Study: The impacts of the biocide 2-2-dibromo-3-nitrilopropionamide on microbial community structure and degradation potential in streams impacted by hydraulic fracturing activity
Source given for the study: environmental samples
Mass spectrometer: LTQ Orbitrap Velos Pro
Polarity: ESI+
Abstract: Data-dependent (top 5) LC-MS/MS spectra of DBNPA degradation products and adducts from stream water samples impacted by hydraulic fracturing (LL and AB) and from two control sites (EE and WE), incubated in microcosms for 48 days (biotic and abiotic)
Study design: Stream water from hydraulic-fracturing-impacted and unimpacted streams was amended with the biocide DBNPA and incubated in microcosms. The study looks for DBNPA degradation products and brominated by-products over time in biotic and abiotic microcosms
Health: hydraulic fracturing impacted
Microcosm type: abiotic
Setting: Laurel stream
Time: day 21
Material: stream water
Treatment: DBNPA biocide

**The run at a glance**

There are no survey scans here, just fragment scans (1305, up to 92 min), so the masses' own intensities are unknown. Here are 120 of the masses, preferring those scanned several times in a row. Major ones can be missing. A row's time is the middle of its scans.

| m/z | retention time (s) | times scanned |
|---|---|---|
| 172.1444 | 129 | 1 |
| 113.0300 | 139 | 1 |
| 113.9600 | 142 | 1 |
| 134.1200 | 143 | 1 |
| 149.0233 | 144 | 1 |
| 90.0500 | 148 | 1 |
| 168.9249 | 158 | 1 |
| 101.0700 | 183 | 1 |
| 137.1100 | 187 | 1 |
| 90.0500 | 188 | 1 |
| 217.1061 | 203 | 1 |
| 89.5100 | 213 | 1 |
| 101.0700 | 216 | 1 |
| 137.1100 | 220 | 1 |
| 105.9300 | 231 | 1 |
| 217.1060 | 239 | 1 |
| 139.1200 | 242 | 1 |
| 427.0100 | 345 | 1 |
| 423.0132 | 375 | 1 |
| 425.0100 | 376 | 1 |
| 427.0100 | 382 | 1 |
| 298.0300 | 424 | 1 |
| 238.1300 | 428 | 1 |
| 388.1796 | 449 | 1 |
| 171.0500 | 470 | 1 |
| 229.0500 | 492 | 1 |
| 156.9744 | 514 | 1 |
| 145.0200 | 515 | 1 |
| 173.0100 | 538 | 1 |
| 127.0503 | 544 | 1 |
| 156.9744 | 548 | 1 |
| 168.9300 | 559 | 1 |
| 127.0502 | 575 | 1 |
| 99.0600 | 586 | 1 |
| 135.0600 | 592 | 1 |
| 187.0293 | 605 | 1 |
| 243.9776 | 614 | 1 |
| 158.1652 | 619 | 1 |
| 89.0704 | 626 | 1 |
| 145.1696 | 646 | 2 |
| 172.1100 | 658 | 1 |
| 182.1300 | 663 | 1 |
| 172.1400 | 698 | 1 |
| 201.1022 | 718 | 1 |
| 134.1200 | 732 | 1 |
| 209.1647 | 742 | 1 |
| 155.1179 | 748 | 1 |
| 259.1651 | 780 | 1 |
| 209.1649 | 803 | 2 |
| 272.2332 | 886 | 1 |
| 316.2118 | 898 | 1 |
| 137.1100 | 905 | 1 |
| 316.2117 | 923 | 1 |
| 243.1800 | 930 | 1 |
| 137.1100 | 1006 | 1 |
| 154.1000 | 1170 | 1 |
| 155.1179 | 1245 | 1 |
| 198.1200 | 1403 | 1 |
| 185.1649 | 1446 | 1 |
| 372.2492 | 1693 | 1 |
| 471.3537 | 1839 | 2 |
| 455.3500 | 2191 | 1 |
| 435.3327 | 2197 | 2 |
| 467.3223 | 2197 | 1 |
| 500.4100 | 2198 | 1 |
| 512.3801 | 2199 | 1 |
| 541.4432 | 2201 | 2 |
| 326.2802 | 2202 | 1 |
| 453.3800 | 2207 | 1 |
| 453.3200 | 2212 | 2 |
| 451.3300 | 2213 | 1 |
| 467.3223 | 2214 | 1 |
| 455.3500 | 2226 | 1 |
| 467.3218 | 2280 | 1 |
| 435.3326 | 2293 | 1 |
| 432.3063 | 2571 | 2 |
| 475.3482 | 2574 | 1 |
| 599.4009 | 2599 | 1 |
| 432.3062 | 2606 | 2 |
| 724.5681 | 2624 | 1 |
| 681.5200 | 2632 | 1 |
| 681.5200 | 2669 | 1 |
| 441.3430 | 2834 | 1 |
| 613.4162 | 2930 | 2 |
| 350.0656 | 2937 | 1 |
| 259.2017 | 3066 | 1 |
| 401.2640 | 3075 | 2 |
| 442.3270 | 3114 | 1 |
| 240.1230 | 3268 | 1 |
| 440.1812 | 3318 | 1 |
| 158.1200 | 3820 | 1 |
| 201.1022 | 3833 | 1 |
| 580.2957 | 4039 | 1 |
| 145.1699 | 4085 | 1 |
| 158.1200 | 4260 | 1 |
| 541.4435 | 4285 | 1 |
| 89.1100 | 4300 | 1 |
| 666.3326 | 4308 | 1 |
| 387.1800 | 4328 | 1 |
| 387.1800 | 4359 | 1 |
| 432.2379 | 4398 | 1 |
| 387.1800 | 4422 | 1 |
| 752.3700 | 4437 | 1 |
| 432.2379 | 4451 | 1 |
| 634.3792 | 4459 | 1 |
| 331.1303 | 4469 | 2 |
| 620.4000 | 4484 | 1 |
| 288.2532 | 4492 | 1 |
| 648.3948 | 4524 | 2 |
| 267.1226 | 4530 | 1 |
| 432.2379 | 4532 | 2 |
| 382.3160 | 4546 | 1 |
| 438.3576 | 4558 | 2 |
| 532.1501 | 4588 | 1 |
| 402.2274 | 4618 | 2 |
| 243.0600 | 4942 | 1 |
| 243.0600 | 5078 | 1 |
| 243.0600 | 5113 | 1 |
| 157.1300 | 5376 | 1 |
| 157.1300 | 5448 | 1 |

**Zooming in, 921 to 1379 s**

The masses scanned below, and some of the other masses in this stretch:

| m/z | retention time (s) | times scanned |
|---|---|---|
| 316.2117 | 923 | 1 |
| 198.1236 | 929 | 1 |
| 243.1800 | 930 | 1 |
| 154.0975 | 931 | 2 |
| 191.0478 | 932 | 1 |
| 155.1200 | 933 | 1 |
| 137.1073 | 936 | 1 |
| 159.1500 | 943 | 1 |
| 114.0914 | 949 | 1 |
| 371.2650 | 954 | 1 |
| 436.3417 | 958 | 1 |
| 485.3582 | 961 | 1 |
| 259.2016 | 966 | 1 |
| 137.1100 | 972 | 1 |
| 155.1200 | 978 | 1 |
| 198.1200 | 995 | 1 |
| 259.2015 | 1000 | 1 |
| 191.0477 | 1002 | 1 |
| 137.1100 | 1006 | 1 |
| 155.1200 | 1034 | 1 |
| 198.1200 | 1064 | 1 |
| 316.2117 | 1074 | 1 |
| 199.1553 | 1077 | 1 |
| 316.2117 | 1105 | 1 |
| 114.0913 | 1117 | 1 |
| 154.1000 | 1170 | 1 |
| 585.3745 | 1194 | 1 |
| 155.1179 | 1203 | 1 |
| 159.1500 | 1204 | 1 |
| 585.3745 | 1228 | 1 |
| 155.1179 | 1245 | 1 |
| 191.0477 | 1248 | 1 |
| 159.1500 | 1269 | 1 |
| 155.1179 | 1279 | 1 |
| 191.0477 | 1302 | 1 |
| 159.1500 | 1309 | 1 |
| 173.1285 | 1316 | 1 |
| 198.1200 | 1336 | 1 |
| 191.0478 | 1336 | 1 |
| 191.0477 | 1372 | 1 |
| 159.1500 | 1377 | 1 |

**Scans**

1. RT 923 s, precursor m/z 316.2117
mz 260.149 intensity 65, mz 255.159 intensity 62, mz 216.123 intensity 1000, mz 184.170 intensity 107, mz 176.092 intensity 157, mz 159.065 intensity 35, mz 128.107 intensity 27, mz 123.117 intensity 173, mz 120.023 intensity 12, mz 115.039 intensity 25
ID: Tentatively COC(=O)CCC(=O)OCCN1C(C)(C)CC(O)CC1(C)C or a related isomer (C16H29NO5, [M+H]+).
Structure candidates for C16H29NO5 [M+H]+, most likely first: COC(=O)CCC(=O)OCCN1C(C)(C)CC(O)CC1(C)C (0.37); C=C(CC(=O)OC)OOCCN1C(C)(C)CC(O)CC1(C)C (0.06); COC(=O)CCC(=O)OCCN1C(C)(C)CCC(O)C1(C)C (0.03); not listed (0.54)
Annotated peaks: m/z 260.149 C12H22NO5+ (C4H8 lost); m/z 255.159 C14H23O4+ (C2H7NO lost); m/z 216.123 C10H18NO4+; m/z 184.170 C11H22NO+; m/z 176.092 C7H14NO4+; m/z 123.117 C9H15+

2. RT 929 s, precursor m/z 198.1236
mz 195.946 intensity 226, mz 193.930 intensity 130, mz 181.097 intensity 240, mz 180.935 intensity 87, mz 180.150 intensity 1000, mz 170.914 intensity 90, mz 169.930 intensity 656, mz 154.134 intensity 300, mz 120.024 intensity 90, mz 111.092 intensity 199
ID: Ion formula probably C9H16N3O2+. Much of the strong signal is not assigned to this ion.

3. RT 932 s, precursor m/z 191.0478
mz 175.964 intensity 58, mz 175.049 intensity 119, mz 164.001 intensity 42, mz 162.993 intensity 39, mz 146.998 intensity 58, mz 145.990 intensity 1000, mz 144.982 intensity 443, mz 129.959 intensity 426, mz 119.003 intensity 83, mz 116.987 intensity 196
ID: Reads as metal adduct ion.

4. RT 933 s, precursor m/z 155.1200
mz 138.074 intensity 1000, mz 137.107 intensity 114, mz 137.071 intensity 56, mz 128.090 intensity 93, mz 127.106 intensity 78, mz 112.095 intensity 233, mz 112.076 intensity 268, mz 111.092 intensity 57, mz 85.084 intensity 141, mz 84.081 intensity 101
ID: Unknown.

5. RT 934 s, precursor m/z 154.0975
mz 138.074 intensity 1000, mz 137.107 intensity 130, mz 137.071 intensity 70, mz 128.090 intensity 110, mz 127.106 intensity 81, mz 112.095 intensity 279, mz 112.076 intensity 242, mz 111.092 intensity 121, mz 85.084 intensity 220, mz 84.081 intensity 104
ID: Ion formula probably C7H12N3O+. Much of the strong signal is not assigned to this ion.

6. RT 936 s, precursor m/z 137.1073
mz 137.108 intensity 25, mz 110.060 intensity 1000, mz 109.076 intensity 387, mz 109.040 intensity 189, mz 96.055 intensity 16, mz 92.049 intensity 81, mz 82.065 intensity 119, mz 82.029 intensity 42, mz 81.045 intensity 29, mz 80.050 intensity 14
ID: Ion formula probably C8H13N2+. A better scan would help confirm this. Much of the strong signal is not assigned to this ion.

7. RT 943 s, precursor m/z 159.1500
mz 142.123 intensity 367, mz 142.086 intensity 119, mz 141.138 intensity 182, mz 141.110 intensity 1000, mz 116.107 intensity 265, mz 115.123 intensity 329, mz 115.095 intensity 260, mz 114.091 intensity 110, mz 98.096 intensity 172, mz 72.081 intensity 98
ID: Ion formula probably C8H19N2O+. This spectrum alone may not be enough to confirm it.
Annotated peaks: m/z 142.123 C8H16NO+ (NH3 lost); m/z 141.138 C8H17N2+ (H2O lost); m/z 116.107 C6H14NO+ (C2H5N lost); m/z 115.123 C6H15N2+ (C2H4O lost); m/z 114.091 C6H12NO+ (C2H7N lost); m/z 98.096 C6H12N+ (C2H7NO lost); m/z 72.081 C4H10N+ (C4H9NO lost)

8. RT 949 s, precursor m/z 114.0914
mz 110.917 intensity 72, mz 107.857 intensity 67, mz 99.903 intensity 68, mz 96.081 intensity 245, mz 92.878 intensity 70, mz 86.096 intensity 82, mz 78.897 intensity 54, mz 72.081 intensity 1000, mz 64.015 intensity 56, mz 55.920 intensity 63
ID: C6H12NO+; most likely C6H11NO as [M+H]+. No structure assigned. A better scan would help confirm this.
Annotated peaks: m/z 96.081 C6H10N+ (H2O lost); m/z 86.096 C5H12N+ (CO lost); m/z 72.081 C4H10N+ (C2H2O lost)

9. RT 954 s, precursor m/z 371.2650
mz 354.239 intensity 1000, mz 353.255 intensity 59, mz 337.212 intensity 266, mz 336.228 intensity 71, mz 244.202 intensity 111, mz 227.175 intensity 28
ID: Tentatively N'-[6-[(6-amino-6-oxohexanoyl)amino]hexyl]hexanediamide, NC(=O)CCCCC(=O)NCCCCCCNC(=O)CCCCC(N)=O or a related isomer (C18H34N4O4, [M+H]+).
Structure candidates for C18H34N4O4 [M+H]+, most likely first: N'-[6-[(6-amino-6-oxohexanoyl)amino]hexyl]hexanediamide, NC(=O)CCCCC(=O)NCCCCCCNC(=O)CCCCC(N)=O (0.23); not listed (0.77)
Annotated peaks: m/z 354.239 C18H32N3O4+ (NH3 lost); m/z 353.255 C18H33N4O3+ (H2O lost); m/z 336.228 C18H30N3O3+ (H2O + NH3 lost); m/z 244.202 C12H26N3O2+

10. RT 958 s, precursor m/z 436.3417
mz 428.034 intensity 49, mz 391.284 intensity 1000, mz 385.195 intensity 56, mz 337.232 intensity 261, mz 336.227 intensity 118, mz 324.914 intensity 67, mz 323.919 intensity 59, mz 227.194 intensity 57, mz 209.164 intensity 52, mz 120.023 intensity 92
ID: Ion formula probably C26H46NO4+.
Annotated peaks: m/z 391.284 C24H39O4+ (C2H7N lost)

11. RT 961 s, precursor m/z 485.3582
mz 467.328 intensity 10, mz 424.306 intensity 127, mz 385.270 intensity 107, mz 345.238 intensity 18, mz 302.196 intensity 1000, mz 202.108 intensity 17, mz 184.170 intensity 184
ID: Tentative formulas, best first: C26H49N2O6+ 0.46.

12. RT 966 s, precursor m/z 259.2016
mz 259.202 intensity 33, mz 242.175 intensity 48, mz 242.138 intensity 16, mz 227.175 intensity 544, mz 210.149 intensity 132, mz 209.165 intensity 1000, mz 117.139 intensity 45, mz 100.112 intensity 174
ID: C13H27N2O3+; most likely C13H26N2O3 as [M+H]+. No structure assigned. Class: Fatty Acyls.
Structure candidates for C13H26N2O3 [M+H]+, most likely first: methyl 6-(6-aminohexylamino)-6-oxohexanoate, COC(=O)CCCCC(=O)NCCCCCCN (0.47); 7-(6-aminohexylamino)-7-oxoheptanoic acid, NCCCCCCNC(=O)CCCCCC(=O)O (0.09); not listed (0.44)
Annotated peaks: m/z 259.202 precursor; m/z 242.175 C13H24NO3+ (NH3 lost); m/z 227.175 C12H23N2O2+ (CH4O lost); m/z 210.149 C12H20NO2+; m/z 209.165 C12H21N2O+; m/z 117.139 C6H17N2+; m/z 100.112 C6H14N+

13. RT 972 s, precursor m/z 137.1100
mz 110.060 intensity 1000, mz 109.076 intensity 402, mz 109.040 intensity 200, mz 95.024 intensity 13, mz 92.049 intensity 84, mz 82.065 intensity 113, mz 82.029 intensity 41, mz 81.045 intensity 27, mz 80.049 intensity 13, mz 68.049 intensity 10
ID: C8H13N2+; most likely C8H12N2 as [M+H]+. No structure assigned. Much of the strong signal is not assigned to this ion.

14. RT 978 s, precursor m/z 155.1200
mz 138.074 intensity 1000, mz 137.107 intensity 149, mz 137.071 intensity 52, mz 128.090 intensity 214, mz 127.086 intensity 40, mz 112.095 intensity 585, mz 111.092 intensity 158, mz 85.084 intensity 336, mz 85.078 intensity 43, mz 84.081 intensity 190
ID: Fragments with one fitting formula: 137.107 C8H13N2+.

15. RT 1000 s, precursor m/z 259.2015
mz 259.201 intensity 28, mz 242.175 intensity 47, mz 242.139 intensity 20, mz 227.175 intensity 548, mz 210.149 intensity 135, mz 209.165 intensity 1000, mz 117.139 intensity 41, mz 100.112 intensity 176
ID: C13H27N2O3+; most likely C13H26N2O3 as [M+H]+. No structure assigned. Class: Fatty Acyls.
Structure candidates for C13H26N2O3 [M+H]+, most likely first: methyl 6-(6-aminohexylamino)-6-oxohexanoate, COC(=O)CCCCC(=O)NCCCCCCN (0.47); 7-(6-aminohexylamino)-7-oxoheptanoic acid, NCCCCCCNC(=O)CCCCCC(=O)O (0.09); not listed (0.44)
Annotated peaks: m/z 259.201 precursor; m/z 242.175 C13H24NO3+ (NH3 lost); m/z 227.175 C12H23N2O2+ (CH4O lost); m/z 210.149 C12H20NO2+; m/z 209.165 C12H21N2O+; m/z 117.139 C6H17N2+; m/z 100.112 C6H14N+

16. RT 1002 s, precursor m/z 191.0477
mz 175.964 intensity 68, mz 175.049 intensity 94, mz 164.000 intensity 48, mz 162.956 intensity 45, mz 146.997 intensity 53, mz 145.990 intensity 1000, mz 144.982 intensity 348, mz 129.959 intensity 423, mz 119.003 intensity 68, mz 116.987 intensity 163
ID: Reads as metal adduct ion.

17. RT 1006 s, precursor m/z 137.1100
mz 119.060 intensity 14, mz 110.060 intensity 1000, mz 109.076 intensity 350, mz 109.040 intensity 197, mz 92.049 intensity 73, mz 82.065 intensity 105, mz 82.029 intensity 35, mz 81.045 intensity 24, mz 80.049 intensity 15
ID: C8H13N2+; most likely C8H12N2 as [M+H]+. No structure assigned. Much of the strong signal is not assigned to this ion.

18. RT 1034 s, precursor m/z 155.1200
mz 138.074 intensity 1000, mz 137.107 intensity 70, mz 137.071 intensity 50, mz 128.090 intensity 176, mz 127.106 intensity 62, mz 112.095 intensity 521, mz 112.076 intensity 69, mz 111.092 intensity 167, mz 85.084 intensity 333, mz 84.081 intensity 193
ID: Not annotated.

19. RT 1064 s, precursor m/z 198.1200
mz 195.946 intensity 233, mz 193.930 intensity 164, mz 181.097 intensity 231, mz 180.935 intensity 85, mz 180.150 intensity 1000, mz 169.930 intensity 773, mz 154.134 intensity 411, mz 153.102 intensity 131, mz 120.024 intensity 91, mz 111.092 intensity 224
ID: No annotation.

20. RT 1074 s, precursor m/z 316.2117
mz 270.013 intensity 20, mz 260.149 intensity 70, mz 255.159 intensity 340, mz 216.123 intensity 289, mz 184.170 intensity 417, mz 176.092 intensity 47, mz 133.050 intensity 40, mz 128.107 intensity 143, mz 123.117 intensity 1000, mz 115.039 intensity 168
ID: Tentatively COC(=O)CCC(=O)OCCN1C(C)(C)CC(O)CC1(C)C or a related isomer (C16H29NO5, [M+H]+). Class: Fatty Acyls.
Structure candidates for C16H29NO5 [M+H]+, most likely first: COC(=O)CCC(=O)OCCN1C(C)(C)CC(O)CC1(C)C (0.26); C=C(CC(=O)OC)OOCCN1C(C)(C)CC(O)CC1(C)C (0.12); COC(=O)CCC(=O)OCCN1C(C)(C)CCC(O)C1(C)C (0.04); not listed (0.58)
Annotated peaks: m/z 260.149 C12H22NO5+ (C4H8 lost); m/z 255.159 C14H23O4+ (C2H7NO lost); m/z 216.123 C10H18NO4+; m/z 184.170 C11H22NO+; m/z 176.092 C7H14NO4+; m/z 133.050 C5H9O4+; m/z 128.107 C7H14NO+; m/z 123.117 C9H15+; m/z 115.039 C5H7O3+

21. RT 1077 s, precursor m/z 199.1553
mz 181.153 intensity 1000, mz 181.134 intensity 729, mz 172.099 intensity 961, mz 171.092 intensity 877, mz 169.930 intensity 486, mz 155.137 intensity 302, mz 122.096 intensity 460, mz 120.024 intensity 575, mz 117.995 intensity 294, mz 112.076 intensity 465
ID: Fragments with one fitting formula: 122.096 C8H12N+.

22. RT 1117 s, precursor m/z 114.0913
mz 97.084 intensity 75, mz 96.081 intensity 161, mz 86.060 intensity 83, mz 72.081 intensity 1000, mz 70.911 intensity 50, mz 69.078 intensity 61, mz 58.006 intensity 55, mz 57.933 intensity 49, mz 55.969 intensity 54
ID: C6H12NO+; most likely C6H11NO as [M+H]+. No structure assigned.
Annotated peaks: m/z 96.081 C6H10N+ (H2O lost); m/z 86.060 C4H8NO+ (C2H4 lost); m/z 72.081 C4H10N+ (C2H2O lost)

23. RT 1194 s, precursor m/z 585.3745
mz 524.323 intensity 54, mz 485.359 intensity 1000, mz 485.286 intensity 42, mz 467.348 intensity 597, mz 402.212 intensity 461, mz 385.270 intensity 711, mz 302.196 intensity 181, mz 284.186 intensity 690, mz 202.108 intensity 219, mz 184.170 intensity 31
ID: Ion formula probably C30H53N2O9+.
Annotated peaks: m/z 524.323 C28H46NO8+ (C2H7NO lost); m/z 485.359 C26H49N2O6+; m/z 485.286 C24H41N2O8+; m/z 467.348 C26H47N2O5+; m/z 402.212 C19H32NO8+; m/z 385.270 C20H37N2O5+; m/z 302.196 C15H28NO5+; m/z 284.186 C15H26NO4+; m/z 202.108 C9H16NO4+

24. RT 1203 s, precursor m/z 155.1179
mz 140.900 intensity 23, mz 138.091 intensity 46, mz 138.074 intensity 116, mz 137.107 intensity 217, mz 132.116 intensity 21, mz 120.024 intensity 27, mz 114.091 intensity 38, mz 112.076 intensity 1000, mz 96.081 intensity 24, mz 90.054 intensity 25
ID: C8H15N2O+; most likely C8H14N2O as [M+H]+. No structure assigned.
Annotated peaks: m/z 138.091 C8H12NO+ (NH3 lost); m/z 137.107 C8H13N2+ (H2O lost); m/z 112.076 C6H10NO+ (C2H5N lost)

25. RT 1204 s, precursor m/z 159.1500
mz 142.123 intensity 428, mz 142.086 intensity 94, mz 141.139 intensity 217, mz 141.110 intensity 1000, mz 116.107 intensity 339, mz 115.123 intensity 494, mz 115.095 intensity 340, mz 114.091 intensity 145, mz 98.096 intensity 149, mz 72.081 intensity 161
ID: Ion formula probably C8H19N2O+. This spectrum alone may not be enough to confirm it.
Annotated peaks: m/z 142.123 C8H16NO+ (NH3 lost); m/z 141.139 C8H17N2+ (H2O lost); m/z 116.107 C6H14NO+ (C2H5N lost); m/z 115.123 C6H15N2+ (C2H4O lost); m/z 114.091 C6H12NO+ (C2H7N lost); m/z 98.096 C6H12N+ (C2H7NO lost); m/z 72.081 C4H10N+ (C4H9NO lost)

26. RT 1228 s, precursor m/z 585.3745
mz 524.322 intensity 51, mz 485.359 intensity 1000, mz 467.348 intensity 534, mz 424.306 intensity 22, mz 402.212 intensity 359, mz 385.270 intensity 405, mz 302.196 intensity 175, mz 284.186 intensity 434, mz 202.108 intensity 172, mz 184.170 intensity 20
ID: Ion formula probably C30H53N2O9+.
Annotated peaks: m/z 524.322 C28H46NO8+ (C2H7NO lost); m/z 485.359 C26H49N2O6+; m/z 467.348 C26H47N2O5+; m/z 402.212 C19H32NO8+; m/z 385.270 C20H37N2O5+; m/z 302.196 C15H28NO5+; m/z 284.186 C15H26NO4+; m/z 202.108 C9H16NO4+

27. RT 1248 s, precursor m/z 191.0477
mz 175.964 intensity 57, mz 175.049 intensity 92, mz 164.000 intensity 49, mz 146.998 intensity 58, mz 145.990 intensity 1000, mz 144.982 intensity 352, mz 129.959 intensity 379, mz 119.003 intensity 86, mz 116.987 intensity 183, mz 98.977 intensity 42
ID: Reads as metal adduct ion.

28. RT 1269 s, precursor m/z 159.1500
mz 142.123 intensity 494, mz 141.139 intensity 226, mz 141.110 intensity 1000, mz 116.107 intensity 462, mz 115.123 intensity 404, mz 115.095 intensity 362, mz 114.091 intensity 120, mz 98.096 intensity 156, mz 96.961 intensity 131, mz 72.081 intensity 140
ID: Ion formula probably C8H19N2O+. This spectrum alone may not be enough to confirm it.
Annotated peaks: m/z 142.123 C8H16NO+ (NH3 lost); m/z 141.139 C8H17N2+ (H2O lost); m/z 116.107 C6H14NO+ (C2H5N lost); m/z 115.123 C6H15N2+ (C2H4O lost); m/z 114.091 C6H12NO+ (C2H7N lost); m/z 98.096 C6H12N+ (C2H7NO lost); m/z 72.081 C4H10N+ (C4H9NO lost)

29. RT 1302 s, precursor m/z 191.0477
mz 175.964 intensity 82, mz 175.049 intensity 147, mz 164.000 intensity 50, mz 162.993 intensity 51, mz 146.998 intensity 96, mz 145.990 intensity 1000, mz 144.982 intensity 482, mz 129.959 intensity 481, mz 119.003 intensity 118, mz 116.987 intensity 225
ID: Reads as metal adduct ion.

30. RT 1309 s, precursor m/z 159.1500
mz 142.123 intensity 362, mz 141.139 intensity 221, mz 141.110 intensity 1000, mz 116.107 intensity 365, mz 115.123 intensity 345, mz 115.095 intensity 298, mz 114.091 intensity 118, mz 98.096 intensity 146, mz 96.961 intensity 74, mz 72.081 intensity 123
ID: Ion formula probably C8H19N2O+. This spectrum alone may not be enough to confirm it.
Annotated peaks: m/z 142.123 C8H16NO+ (NH3 lost); m/z 141.139 C8H17N2+ (H2O lost); m/z 116.107 C6H14NO+ (C2H5N lost); m/z 115.123 C6H15N2+ (C2H4O lost); m/z 114.091 C6H12NO+ (C2H7N lost); m/z 98.096 C6H12N+ (C2H7NO lost); m/z 72.081 C4H10N+ (C4H9NO lost)

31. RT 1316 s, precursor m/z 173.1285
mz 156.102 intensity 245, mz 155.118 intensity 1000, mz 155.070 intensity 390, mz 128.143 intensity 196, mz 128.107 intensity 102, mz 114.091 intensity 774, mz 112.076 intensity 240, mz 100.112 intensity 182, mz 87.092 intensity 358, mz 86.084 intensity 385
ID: C8H17N2O2+; most likely C8H16N2O2 as [M+H]+. No structure assigned.
Annotated peaks: m/z 156.102 C8H14NO2+ (NH3 lost); m/z 155.118 C8H15N2O+ (H2O lost); m/z 128.107 C7H14NO+ (CH3NO lost); m/z 114.091 C6H12NO+ (C2H5NO lost); m/z 112.076 C6H10NO+ (C2H7NO lost); m/z 100.112 C6H14N+ (C2H3NO2 lost); m/z 87.092 C4H11N2+ (C4H6O2 lost)

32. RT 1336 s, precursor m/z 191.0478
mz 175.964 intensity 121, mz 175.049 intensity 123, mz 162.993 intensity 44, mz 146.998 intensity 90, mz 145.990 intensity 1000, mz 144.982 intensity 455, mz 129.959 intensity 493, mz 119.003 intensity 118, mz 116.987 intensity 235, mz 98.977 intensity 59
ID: Reads as metal adduct ion.

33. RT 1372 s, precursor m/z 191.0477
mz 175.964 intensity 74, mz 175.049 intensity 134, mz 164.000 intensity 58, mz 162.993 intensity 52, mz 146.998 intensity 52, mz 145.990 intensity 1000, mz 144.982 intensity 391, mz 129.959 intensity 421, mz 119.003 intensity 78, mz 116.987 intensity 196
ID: Reads as metal adduct ion.

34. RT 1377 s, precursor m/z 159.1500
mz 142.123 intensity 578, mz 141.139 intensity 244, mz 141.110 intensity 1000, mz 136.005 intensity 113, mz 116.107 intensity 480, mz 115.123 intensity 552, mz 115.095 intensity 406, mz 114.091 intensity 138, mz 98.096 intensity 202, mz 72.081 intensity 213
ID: Ion formula probably C8H19N2O+. This spectrum alone may not be enough to confirm it.
Annotated peaks: m/z 142.123 C8H16NO+ (NH3 lost); m/z 141.139 C8H17N2+ (H2O lost); m/z 116.107 C6H14NO+ (C2H5N lost); m/z 115.123 C6H15N2+ (C2H4O lost); m/z 114.091 C6H12NO+ (C2H7N lost); m/z 98.096 C6H12N+ (C2H7NO lost); m/z 72.081 C4H10N+ (C4H9NO lost)

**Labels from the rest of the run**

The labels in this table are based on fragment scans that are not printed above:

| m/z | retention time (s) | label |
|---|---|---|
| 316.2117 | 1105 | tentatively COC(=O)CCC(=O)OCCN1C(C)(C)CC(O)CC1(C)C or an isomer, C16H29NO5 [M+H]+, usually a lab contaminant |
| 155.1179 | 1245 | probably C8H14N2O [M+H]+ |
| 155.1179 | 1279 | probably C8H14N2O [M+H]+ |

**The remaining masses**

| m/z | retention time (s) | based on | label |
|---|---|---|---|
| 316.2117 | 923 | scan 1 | tentatively COC(=O)CCC(=O)OCCN1C(C)(C)CC(O)CC1(C)C or an isomer, C16H29NO5 [M+H]+, usually a lab contaminant |
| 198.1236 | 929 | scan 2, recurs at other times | tentatively C9H16N3O2+ (the spectrum may be mixed) (perhaps background, or a peak's tail) |
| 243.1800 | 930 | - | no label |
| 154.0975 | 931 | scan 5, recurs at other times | tentatively C7H12N3O+ (the spectrum may be mixed) (perhaps background, or a peak's tail) |
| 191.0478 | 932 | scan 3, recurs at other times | probably a metal adduct ion (perhaps background, or a peak's tail) |
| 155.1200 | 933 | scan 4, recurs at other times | no label (perhaps background, or a peak's tail) |
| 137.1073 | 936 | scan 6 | tentatively C8H13N2+ (the spectrum may be mixed) |
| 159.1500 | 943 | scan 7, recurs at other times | tentatively C8H19N2O+ (perhaps background, or a peak's tail) |
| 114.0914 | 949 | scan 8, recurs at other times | probably C6H11NO [M+H]+ (perhaps background, or a peak's tail) |
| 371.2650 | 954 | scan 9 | tentatively N'-[6-[(6-amino-6-oxohexanoyl)amino]hexyl]hexanediamide or an isomer, C18H34N4O4 [M+H]+, usually a lab contaminant |
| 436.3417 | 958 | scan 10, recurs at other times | tentatively C26H46NO4+ (perhaps background, or a peak's tail) |
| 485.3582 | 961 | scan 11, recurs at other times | no label (perhaps background, or a peak's tail) |
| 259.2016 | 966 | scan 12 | probably C13H26N2O3 [M+H]+ |
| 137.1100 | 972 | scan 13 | probably C8H12N2 [M+H]+ (the spectrum may be mixed) |
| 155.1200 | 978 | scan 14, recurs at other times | no label (perhaps background, or a peak's tail) |
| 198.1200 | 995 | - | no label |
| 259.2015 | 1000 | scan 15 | probably C13H26N2O3 [M+H]+ |
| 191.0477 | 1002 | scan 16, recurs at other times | probably a metal adduct ion (perhaps background, or a peak's tail) |
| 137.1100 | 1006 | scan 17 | probably C8H12N2 [M+H]+ (the spectrum may be mixed) |
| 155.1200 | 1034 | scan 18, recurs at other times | no label (perhaps background, or a peak's tail) |
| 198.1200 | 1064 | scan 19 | no label |
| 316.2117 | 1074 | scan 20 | tentatively COC(=O)CCC(=O)OCCN1C(C)(C)CC(O)CC1(C)C or an isomer, C16H29NO5 [M+H]+, usually a lab contaminant |
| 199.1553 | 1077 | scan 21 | no label |
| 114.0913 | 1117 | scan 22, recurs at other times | probably C6H11NO [M+H]+ (perhaps background, or a peak's tail) |
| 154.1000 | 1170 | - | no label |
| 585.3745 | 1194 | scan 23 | tentatively C30H53N2O9+ |
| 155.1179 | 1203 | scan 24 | probably C8H14N2O [M+H]+ |
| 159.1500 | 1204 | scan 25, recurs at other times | tentatively C8H19N2O+ (perhaps background, or a peak's tail) |
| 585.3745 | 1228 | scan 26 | tentatively C30H53N2O9+ |
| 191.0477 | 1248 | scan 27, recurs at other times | probably a metal adduct ion (perhaps background, or a peak's tail) |
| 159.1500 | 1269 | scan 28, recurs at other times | tentatively C8H19N2O+ (perhaps background, or a peak's tail) |
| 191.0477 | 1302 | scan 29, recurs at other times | probably a metal adduct ion (perhaps background, or a peak's tail) |
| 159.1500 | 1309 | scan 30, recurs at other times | tentatively C8H19N2O+ (perhaps background, or a peak's tail) |
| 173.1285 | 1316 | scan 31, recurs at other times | probably C8H16N2O2 [M+H]+ (perhaps background, or a peak's tail) |
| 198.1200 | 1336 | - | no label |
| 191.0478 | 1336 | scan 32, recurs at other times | probably a metal adduct ion (perhaps background, or a peak's tail) |
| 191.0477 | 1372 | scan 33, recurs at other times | probably a metal adduct ion (perhaps background, or a peak's tail) |
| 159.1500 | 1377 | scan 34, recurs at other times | tentatively C8H19N2O+ (perhaps background, or a peak's tail) |